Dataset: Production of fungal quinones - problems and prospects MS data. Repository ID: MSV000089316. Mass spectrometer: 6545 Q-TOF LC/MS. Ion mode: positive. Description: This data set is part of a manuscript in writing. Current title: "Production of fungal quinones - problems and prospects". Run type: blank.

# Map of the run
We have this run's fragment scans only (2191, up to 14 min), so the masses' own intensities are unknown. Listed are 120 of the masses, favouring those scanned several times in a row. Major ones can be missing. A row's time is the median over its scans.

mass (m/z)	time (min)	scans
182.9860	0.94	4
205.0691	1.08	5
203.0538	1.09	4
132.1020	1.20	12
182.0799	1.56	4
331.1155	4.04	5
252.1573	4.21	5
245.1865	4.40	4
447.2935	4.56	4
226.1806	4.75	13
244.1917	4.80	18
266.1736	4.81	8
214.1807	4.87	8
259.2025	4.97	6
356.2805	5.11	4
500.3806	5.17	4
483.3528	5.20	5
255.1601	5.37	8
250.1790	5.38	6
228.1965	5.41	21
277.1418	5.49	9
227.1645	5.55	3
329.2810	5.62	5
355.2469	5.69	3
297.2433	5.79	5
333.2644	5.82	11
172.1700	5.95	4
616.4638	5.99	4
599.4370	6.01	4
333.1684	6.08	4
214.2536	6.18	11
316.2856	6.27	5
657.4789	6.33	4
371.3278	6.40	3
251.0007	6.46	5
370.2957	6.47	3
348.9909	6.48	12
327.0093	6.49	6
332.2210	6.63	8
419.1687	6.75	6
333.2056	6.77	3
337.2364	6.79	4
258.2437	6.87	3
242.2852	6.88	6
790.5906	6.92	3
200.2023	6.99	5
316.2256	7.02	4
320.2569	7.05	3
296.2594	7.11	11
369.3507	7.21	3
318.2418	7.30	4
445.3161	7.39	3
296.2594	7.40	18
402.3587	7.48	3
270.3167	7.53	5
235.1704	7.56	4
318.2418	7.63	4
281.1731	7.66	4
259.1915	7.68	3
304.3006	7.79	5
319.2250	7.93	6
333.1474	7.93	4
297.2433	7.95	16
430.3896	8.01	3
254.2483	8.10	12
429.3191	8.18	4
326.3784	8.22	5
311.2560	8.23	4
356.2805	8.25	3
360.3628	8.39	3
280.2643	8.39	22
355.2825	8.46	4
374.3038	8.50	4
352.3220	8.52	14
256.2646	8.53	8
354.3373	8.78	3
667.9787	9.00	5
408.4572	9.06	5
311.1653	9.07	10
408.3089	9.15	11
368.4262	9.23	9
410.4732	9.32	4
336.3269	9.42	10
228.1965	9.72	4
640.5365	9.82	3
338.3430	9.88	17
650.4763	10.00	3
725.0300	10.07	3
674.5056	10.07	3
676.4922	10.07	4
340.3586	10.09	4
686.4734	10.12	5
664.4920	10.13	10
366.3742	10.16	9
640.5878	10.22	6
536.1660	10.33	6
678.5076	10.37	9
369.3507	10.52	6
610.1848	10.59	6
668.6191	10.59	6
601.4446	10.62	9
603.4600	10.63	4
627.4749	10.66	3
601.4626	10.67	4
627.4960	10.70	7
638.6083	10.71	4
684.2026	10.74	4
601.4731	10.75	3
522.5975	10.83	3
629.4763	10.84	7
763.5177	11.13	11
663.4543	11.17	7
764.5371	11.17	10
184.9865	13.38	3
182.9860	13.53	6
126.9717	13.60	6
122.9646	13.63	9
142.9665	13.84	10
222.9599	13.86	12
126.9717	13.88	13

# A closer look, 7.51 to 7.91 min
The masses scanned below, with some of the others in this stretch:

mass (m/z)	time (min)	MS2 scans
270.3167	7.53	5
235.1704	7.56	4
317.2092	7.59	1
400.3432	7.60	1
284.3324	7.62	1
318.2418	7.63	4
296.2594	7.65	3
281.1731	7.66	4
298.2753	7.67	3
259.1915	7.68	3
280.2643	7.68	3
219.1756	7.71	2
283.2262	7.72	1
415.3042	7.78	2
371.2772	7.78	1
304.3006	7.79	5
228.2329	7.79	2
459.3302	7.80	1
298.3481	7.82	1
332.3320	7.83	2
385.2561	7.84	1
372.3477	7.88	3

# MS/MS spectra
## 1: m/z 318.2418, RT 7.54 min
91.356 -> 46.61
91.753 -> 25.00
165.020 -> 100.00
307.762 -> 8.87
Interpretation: Ion formula C18H33NNaO2+; adduct and structure open. Another ion of the same compound would help confirm this.

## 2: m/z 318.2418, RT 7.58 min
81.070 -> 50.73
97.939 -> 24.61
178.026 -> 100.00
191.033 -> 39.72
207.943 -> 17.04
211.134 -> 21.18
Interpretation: Ion formula C18H33NNaO2+; adduct and structure open. Another ion of the same compound would help confirm this. Some main peaks are unassigned, so the spectrum may be mixed.

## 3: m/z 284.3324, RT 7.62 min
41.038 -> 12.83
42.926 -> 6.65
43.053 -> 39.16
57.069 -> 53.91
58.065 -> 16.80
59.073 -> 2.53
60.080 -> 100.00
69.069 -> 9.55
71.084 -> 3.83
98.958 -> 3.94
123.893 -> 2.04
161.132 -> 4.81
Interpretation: [M]+ of C19H42N; a weak lead is cetrimonium, CCCCCCCCCCCCCCCC[N+](C)(C)C or something close to it. Likely class: Organonitrogen compounds.
Peaks: 41.038 = C3H5+; 43.053 = C3H7+; 57.069 = C4H9+; 58.065 = C3H8N+; 60.080 = C3H10N+; 69.069 = C5H9+

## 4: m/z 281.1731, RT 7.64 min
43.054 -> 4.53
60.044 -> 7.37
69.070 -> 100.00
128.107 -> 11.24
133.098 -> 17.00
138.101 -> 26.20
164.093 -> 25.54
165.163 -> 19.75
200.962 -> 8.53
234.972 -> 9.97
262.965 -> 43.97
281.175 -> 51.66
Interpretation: Small ions: 165.163 C12H21+, 128.107 C7H14NO+, 69.070 C5H9+, 60.044 C2H6NO+. No formula scored well. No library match.

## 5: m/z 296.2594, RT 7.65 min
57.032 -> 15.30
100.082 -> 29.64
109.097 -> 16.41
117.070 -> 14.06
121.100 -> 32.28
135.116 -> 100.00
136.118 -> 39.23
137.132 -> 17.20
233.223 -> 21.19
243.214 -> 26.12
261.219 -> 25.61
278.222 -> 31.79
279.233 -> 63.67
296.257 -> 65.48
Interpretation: Ion formula C18H34NO2+; adduct and structure open.

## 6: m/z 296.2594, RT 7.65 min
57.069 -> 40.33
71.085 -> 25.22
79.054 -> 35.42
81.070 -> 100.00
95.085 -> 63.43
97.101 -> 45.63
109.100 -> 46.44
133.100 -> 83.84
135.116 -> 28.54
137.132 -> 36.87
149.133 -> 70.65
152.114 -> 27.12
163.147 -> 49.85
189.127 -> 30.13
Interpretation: Ion formula C18H34NO2+; adduct and structure open.
Peaks: 57.069 = C4H9+; 71.085 = C5H11+; 79.054 = C6H7+; 81.070 = C6H9+; 95.085 = C7H11+; 97.101 = C7H13+; 135.116 = C10H15+; 137.132 = C10H17+; 149.133 = C11H17+; 163.147 = C12H19+

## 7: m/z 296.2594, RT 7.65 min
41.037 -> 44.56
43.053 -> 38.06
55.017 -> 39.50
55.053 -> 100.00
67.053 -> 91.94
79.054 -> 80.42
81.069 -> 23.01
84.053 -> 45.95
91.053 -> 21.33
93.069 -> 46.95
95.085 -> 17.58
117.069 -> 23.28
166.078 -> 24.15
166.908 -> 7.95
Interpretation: Ion formula C18H34NO2+; adduct and structure open.
Peaks: 55.017 = C3H3O+; 55.053 = C4H7+; 67.053 = C5H7+; 79.054 = C6H7+; 81.069 = C6H9+; 93.069 = C7H9+; 95.085 = C7H11+; 117.069 = C9H9+

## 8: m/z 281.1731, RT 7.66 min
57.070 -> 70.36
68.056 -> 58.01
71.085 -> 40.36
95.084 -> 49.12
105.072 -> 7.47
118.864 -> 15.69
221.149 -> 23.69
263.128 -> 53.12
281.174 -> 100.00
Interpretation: Precursor loses C2H4O2 to 221.149. Small ions: 71.085 C5H11+, 57.070 C4H9+. No formula scored well. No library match.

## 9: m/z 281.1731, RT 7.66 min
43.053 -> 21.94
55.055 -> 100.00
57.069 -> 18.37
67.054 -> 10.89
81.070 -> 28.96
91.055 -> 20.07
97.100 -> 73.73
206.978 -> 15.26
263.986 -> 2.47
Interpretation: C14H26NaO4+; most likely C14H26O4 as [M+Na]+. No structure assigned.
Chance of each structure for C14H26O4 [M+Na]+: 26% (6-methoxy-6-oxohexyl) heptanoate, CCCCCCC(=O)OCCCCCC(=O)OC; 9% 6-octanoyloxyhexanoic acid, CCCCCCCC(=O)OCCCCCC(=O)O; 65% something else
Peaks: 55.055 = C4H7+; 57.069 = C4H9+; 67.054 = C5H7+; 81.070 = C6H9+; 91.055 = C7H7+

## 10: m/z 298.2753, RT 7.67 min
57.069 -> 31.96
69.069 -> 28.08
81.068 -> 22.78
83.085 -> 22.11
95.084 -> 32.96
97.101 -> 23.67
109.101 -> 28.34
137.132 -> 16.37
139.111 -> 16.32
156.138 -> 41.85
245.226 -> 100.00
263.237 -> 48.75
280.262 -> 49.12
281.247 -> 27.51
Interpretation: Ion formula C18H36NO2+; adduct and structure open.
Peaks: 57.069 = C4H9+; 69.069 = C5H9+; 83.085 = C6H11+; 95.084 = C7H11+; 97.101 = C7H13+; 109.101 = C8H13+; 137.132 = C10H17+; 139.111 = C9H15O+; 156.138 = C9H18NO+; 245.226 = C18H29+ (loss of 2 H2O + NH3); 263.237 = C18H31O+ (loss of H2O + NH3); 280.262 = C18H34NO+ (loss of H2O); 281.247 = C18H33O2+ (loss of NH3)

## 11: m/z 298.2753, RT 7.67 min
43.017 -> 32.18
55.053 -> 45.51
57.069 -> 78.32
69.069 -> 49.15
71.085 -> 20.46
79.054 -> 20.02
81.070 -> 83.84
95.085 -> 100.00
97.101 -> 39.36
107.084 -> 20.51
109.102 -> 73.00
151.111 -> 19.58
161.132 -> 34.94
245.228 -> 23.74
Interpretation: Ion formula C18H36NO2+; adduct and structure open.
Peaks: 43.017 = C2H3O+; 55.053 = C4H7+; 57.069 = C4H9+; 69.069 = C5H9+; 71.085 = C5H11+; 79.054 = C6H7+; 81.070 = C6H9+; 95.085 = C7H11+; 97.101 = C7H13+; 109.102 = C8H13+; 151.111 = C10H15O+; 161.132 = C12H17+

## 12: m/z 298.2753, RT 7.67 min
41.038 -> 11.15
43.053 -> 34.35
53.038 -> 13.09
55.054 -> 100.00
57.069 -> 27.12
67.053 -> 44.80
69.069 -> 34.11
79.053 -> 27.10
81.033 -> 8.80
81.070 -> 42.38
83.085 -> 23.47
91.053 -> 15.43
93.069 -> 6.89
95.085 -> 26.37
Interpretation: Ion formula C18H36NO2+; adduct and structure open.
Peaks: 41.038 = C3H5+; 43.053 = C3H7+; 53.038 = C4H5+; 55.054 = C4H7+; 57.069 = C4H9+; 67.053 = C5H7+; 69.069 = C5H9+; 79.053 = C6H7+; 81.033 = C5H5O+; 81.070 = C6H9+; 83.085 = C6H11+; 93.069 = C7H9+; 95.085 = C7H11+

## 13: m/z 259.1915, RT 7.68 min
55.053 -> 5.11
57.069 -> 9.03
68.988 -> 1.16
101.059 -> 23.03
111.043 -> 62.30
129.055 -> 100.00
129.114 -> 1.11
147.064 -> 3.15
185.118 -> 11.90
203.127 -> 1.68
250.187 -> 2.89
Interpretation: Appears at about the same time as scan 9, and together they fit one molecule, C14H26O4, as [M+Na]+ there and [M+H]+ here. [M+H]+, C14H26O4, O=C(CCCCC(=O)OCCCC)OCCCC, dibutyladipate [level 2]. Compound class: Fatty Acyls.
Peaks: 55.053 = C4H7+; 57.069 = C4H9+ (piece *CCCC); 101.059 = C5H9O2+ (piece *C(=O)OCCCC); 111.043 = C6H7O2+; 129.055 = C6H9O3+

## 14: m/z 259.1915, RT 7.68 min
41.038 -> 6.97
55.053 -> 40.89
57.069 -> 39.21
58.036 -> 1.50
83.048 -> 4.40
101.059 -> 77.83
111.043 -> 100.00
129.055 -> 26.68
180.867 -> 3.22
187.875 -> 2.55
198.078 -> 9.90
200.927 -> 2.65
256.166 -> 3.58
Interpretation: Elutes with scan 9, and together they fit one molecule, C14H26O4, as [M+Na]+ there and [M+H]+ here. Likely Mono(2-ethylhexyl) adipate, CCCCC(CC)COC(=O)CCCCC(=O)O or a close isomer (C14H26O4, [M+H]+). Likely class: Fatty Acyls.
Chance of each structure for C14H26O4 [M+H]+: 39% Mono(2-ethylhexyl) adipate, CCCCC(CC)COC(=O)CCCCC(=O)O; 4% Diisobutyl adipate, CC(C)COC(=O)CCCCC(=O)OCC(C)C; 57% something else
Peaks: 41.038 = C3H5+; 55.053 = C4H7+; 57.069 = C4H9+; 83.048 = C5H7O+; 101.059 = C5H9O2+; 111.043 = C6H7O2+; 129.055 = C6H9O3+

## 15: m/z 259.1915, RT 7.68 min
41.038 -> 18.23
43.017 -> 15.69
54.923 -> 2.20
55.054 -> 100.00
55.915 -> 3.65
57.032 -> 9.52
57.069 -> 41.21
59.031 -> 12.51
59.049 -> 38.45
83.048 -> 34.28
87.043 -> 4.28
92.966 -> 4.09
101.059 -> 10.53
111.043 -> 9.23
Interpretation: Appears at about the same time as scan 9, and together they fit one molecule, C14H26O4, as [M+Na]+ there and [M+H]+ here. That would make the ion C14H27O4+.
Peaks: 41.038 = C3H5+; 43.017 = C2H3O+; 55.054 = C4H7+; 57.032 = C3H5O+; 57.069 = C4H9+; 59.049 = C3H7O+; 83.048 = C5H7O+; 87.043 = C4H7O2+; 101.059 = C5H9O2+; 111.043 = C6H7O2+

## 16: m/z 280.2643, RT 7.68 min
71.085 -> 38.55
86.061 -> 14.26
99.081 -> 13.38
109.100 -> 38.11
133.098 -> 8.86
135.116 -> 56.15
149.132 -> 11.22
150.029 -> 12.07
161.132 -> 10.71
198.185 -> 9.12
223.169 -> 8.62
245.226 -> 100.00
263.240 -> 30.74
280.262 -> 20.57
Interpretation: Ion formula C18H34NO+; adduct and structure open.
Peaks: 71.085 = C5H11+; 99.081 = C6H11O+; 135.116 = C10H15+; 149.132 = C11H17+; 198.185 = C12H24NO+ (loss of C6H10); 245.226 = C18H29+ (loss of H2O + NH3); 280.262 = C18H34NO+ (precursor)

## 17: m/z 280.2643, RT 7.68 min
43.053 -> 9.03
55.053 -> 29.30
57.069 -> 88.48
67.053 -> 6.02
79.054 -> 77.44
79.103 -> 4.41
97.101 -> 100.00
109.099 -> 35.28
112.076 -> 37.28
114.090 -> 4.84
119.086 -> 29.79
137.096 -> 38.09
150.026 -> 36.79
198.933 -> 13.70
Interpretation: Tentatively the lipid FA 18:2 amide (C18H33NO, [M+H]+).
Peaks: 55.053 = C4H7+; 57.069 = C4H9+; 79.054 = C6H7+; 97.101 = C7H13+; 112.076 = C6H10NO+; 119.086 = C9H11+; 137.096 = C9H13O+

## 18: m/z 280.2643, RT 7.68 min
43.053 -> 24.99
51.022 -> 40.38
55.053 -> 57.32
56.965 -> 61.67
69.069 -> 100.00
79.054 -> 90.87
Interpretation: Ion formula C18H34NO+; adduct and structure open.
Peaks: 55.053 = C4H7+; 69.069 = C5H9+; 79.054 = C6H7+

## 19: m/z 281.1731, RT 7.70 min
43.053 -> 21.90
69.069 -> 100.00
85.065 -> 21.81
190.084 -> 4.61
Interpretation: Appears at about the same time as scan 13, and the two masses fit one molecule, C14H26O4, as [M+H]+ there and [M+Na]+ here. Without that clue: Likely Mono(2-ethylhexyl) adipate, CCCCC(CC)COC(=O)CCCCC(=O)O or a close isomer (C14H26O4, [M+Na]+). Likely class: Fatty Acyls. Another ion of the same compound would help confirm this.
Peaks: 69.069 = C5H9+; 85.065 = C5H9O+

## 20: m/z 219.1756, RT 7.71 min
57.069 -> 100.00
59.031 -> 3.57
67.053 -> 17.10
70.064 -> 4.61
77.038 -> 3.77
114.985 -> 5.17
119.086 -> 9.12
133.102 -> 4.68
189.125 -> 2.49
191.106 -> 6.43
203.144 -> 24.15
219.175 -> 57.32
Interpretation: Formula candidates: C15H23O+ 0.78. If C15H23O+: peaks explained: 133.102 C10H13+, 67.053 C5H7+, 57.069 C4H9+. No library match.

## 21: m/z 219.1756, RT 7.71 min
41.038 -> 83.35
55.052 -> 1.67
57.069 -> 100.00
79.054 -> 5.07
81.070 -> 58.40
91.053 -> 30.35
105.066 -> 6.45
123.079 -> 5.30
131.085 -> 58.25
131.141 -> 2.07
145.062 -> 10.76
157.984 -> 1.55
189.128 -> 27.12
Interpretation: Ion formula C15H23O+; adduct and structure open.
Peaks: 41.038 = C3H5+; 57.069 = C4H9+; 79.054 = C6H7+; 81.070 = C6H9+; 91.053 = C7H7+; 123.079 = C8H11O+ (loss of C7H12); 131.085 = C10H11+ (loss of C5H12O)

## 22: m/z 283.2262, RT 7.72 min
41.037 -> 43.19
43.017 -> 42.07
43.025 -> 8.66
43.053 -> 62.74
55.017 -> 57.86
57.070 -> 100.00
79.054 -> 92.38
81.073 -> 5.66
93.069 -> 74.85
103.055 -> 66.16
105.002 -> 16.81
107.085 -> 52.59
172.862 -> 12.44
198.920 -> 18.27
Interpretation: Small ions: 107.085 C8H11+, 93.069 C7H9+, 79.054 C6H7+, 57.070 C4H9+, 55.017 C3H3O+, 43.053 C3H7+. No formula scored well. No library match.

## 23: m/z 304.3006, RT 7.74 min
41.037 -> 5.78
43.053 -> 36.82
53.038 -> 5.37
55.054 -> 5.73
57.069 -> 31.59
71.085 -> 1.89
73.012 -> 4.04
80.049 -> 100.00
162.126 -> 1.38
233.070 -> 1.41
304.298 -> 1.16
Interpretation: [M]+ of C21H38N: Cetylpyridinium, CCCCCCCCCCCCCCCC[n+]1ccccc1, or an isomer much like it. Likely class: Pyridines and derivatives.
Peaks: 43.053 = C3H7+; 53.038 = C4H5+; 55.054 = C4H7+; 57.069 = C4H9+; 80.049 = C5H6N+; 304.298 = C21H38N+ (precursor)

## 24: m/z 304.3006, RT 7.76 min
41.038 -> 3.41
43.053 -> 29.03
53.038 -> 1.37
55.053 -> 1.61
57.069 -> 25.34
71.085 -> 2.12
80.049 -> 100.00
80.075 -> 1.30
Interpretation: [M]+ of C21H38N: Cetylpyridinium, CCCCCCCCCCCCCCCC[n+]1ccccc1, or an isomer much like it. Likely class: Pyridines and derivatives.
Peaks: 43.053 = C3H7+; 57.069 = C4H9+; 80.049 = C5H6N+

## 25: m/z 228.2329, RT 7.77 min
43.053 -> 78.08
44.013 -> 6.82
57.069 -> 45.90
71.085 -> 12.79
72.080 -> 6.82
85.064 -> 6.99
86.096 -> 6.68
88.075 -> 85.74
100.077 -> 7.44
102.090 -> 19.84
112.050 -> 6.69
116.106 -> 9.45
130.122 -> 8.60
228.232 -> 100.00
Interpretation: Likely Tetradecanamide, CCCCCCCCCCCCCC(N)=O or a close isomer (C14H29NO, [M+H]+). Likely class: Fatty Acyls.
Peaks: 43.053 = C3H7+; 44.013 = CH2NO+; 57.069 = C4H9+; 71.085 = C5H11+; 72.080 = C4H10N+; 85.064 = C5H9O+; 86.096 = C5H12N+; 88.075 = C4H10NO+; 102.090 = C5H12NO+; 116.106 = C6H14NO+; 130.122 = C7H16NO+ (loss of C7H14); 228.232 = C14H30NO+ (precursor)

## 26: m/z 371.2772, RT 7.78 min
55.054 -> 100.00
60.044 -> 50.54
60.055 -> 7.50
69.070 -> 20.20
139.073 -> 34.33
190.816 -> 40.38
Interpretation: Small ions: 69.070 C5H9+, 60.044 C2H6NO+, 55.054 C4H7+. No formula scored well. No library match.

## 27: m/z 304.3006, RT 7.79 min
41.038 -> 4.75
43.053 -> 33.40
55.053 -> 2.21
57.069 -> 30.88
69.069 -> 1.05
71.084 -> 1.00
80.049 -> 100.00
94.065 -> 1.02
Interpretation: [M]+ of C21H38N: Cetylpyridinium, CCCCCCCCCCCCCCCC[n+]1ccccc1, or an isomer much like it. Likely class: Pyridines and derivatives.
Peaks: 41.038 = C3H5+; 43.053 = C3H7+; 57.069 = C4H9+; 80.049 = C5H6N+

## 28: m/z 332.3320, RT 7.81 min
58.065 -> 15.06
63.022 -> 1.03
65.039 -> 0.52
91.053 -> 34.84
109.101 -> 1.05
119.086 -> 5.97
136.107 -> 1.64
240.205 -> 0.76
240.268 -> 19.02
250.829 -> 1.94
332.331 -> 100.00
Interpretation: Ion formula C23H42N+; adduct and structure open. Likely class: Benzene and substituted derivatives.
Peaks: 58.065 = C3H8N+; 91.053 = C7H7+; 119.086 = C9H11+; 240.268 = C16H34N+ (loss of C7H8); 332.331 = C23H42N+ (precursor)

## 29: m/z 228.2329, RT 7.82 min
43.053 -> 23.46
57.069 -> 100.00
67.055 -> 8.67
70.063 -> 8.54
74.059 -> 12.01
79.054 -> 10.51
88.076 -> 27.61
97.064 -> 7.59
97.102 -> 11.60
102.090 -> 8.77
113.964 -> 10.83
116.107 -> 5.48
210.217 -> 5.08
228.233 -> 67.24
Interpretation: [M+H]+ of C14H29NO; a weak lead is Tetradecanamide, CCCCCCCCCCCCCC(N)=O or something close to it. This spectrum alone may not be enough to confirm it.
Peaks: 57.069 = C4H9+; 67.055 = C5H7+; 79.054 = C6H7+; 88.076 = C4H10NO+; 97.064 = C6H9O+; 102.090 = C5H12NO+; 116.107 = C6H14NO+; 228.233 = C14H30NO+ (precursor)

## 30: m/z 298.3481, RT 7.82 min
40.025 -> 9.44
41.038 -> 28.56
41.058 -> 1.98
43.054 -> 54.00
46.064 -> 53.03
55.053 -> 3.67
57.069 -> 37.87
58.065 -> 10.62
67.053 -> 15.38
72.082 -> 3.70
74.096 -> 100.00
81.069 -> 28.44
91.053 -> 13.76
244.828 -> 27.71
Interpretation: Ion formula C20H44N+; adduct and structure open. Likely class: Organonitrogen compounds.
Peaks: 41.038 = C3H5+; 43.054 = C3H7+; 46.064 = C2H8N+; 57.069 = C4H9+; 58.065 = C3H8N+; 74.096 = C4H12N+

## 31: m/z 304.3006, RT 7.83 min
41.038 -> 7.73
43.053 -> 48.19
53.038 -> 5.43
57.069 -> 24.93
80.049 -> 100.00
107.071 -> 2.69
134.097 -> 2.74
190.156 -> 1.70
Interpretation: [M]+ of C21H38N: Cetylpyridinium, CCCCCCCCCCCCCCCC[n+]1ccccc1, or an isomer much like it. Likely class: Pyridines and derivatives.
Peaks: 41.038 = C3H5+; 43.053 = C3H7+; 53.038 = C4H5+; 57.069 = C4H9+; 80.049 = C5H6N+

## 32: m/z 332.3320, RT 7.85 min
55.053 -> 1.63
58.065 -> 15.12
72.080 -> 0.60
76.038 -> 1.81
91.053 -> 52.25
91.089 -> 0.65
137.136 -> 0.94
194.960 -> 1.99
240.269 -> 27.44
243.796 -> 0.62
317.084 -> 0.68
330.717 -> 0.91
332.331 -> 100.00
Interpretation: [M]+ of C23H42N: Benzyl-dimethyl-tetradecylammonium, CCCCCCCCCCCCCC[N+](C)(C)Cc1ccccc1, or an isomer much like it. Likely class: Benzene and substituted derivatives.
Peaks: 58.065 = C3H8N+; 91.053 = C7H7+; 240.269 = C16H34N+ (loss of C7H8); 332.331 = C23H42N+ (precursor)

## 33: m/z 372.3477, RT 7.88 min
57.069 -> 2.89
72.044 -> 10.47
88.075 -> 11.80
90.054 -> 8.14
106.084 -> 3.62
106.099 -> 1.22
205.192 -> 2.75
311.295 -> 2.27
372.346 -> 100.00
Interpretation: Best ion formula, uncertain: C22H46NO3+. Likely class: Fatty Acyls.
Chance of each structure for C22H45NO3 [M+H]+: 39% N,N-bis(2-hydroxyethyl)octadecanamide, CCCCCCCCCCCCCCCCCC(=O)N(CCO)CCO; 8% 2-(2-hydroxyethylamino)ethyl octadecanoate, CCCCCCCCCCCCCCCCCC(=O)OCCNCCO; 53% something else
Peaks: 57.069 = C4H9+; 72.044 = C3H6NO+; 88.075 = C4H10NO+; 90.054 = C3H8NO2+; 311.295 = C20H39O2+ (loss of C2H7NO); 372.346 = C22H46NO3+ (precursor)

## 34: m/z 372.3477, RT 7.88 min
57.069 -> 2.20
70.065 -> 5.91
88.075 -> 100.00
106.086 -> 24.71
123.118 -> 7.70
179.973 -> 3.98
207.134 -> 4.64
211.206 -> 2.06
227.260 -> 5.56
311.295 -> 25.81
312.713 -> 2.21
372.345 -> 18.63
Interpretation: C22H46NO3+; most likely C22H45NO3 as [M+H]+. No structure assigned. Likely class: Fatty Acyls.
Peaks: 70.065 = C4H8N+; 88.075 = C4H10NO+; 106.086 = C4H12NO2+; 311.295 = C20H39O2+ (loss of C2H7NO); 372.345 = C22H46NO3+ (precursor)

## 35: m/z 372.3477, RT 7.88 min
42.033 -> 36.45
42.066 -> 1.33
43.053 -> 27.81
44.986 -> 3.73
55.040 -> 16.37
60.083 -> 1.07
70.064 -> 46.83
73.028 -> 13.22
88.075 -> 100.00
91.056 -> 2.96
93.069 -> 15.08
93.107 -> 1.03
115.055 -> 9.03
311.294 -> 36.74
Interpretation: Best ion formula, uncertain: C22H46NO3+.
Chance of each structure for C22H45NO3 [M+H]+: 29% 2-(2-hydroxyethylamino)ethyl octadecanoate, CCCCCCCCCCCCCCCCCC(=O)OCCNCCO; 9% N,N-bis(2-hydroxyethyl)octadecanamide, CCCCCCCCCCCCCCCCCC(=O)N(CCO)CCO; 62% something else
Peaks: 42.033 = C2H4N+; 43.053 = C3H7+; 70.064 = C4H8N+; 73.028 = C3H5O2+; 88.075 = C4H10NO+; 93.069 = C7H9+; 311.294 = C20H39O2+ (loss of C2H7NO)

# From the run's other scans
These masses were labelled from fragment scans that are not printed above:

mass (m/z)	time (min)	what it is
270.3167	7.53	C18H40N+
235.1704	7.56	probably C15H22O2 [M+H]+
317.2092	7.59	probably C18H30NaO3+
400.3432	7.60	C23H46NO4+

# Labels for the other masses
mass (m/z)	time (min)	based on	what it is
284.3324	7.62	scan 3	tentatively cetrimonium or an isomer, C19H42N [M]+, usually a lab contaminant
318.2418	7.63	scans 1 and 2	probably C18H33NNaO2+
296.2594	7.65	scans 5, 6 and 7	probably C18H34NO2+
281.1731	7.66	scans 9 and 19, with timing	likely Mono(2-ethylhexyl) adipate or an isomer, C14H26O4 [M+Na]+, usually a lab contaminant, though it may just be [M+Na]+ of the molecule that gives 259.1915 (putatively dibutyladipate), usually a lab contaminant
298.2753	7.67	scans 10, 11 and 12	C18H36NO2+
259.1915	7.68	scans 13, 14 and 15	putatively dibutyladipate, C14H26O4 [M+H]+, usually a lab contaminant
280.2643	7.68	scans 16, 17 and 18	tentatively FA 18:2 amide, C18H33NO [M+H]+
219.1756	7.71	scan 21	C15H23O+
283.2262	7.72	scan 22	not assigned
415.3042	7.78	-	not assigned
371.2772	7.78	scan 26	not assigned
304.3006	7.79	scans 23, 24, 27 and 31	Cetylpyridinium or an isomer, C21H38N [M]+, usually a lab contaminant
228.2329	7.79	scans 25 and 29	likely Tetradecanamide or an isomer, C14H29NO [M+H]+, usually a lab contaminant
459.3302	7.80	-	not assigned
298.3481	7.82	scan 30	C20H44N+
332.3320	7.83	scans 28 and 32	Benzyl-dimethyl-tetradecylammonium or an isomer, C23H42N [M]+, usually a lab contaminant
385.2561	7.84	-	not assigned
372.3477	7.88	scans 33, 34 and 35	probably C22H45NO3 [M+H]+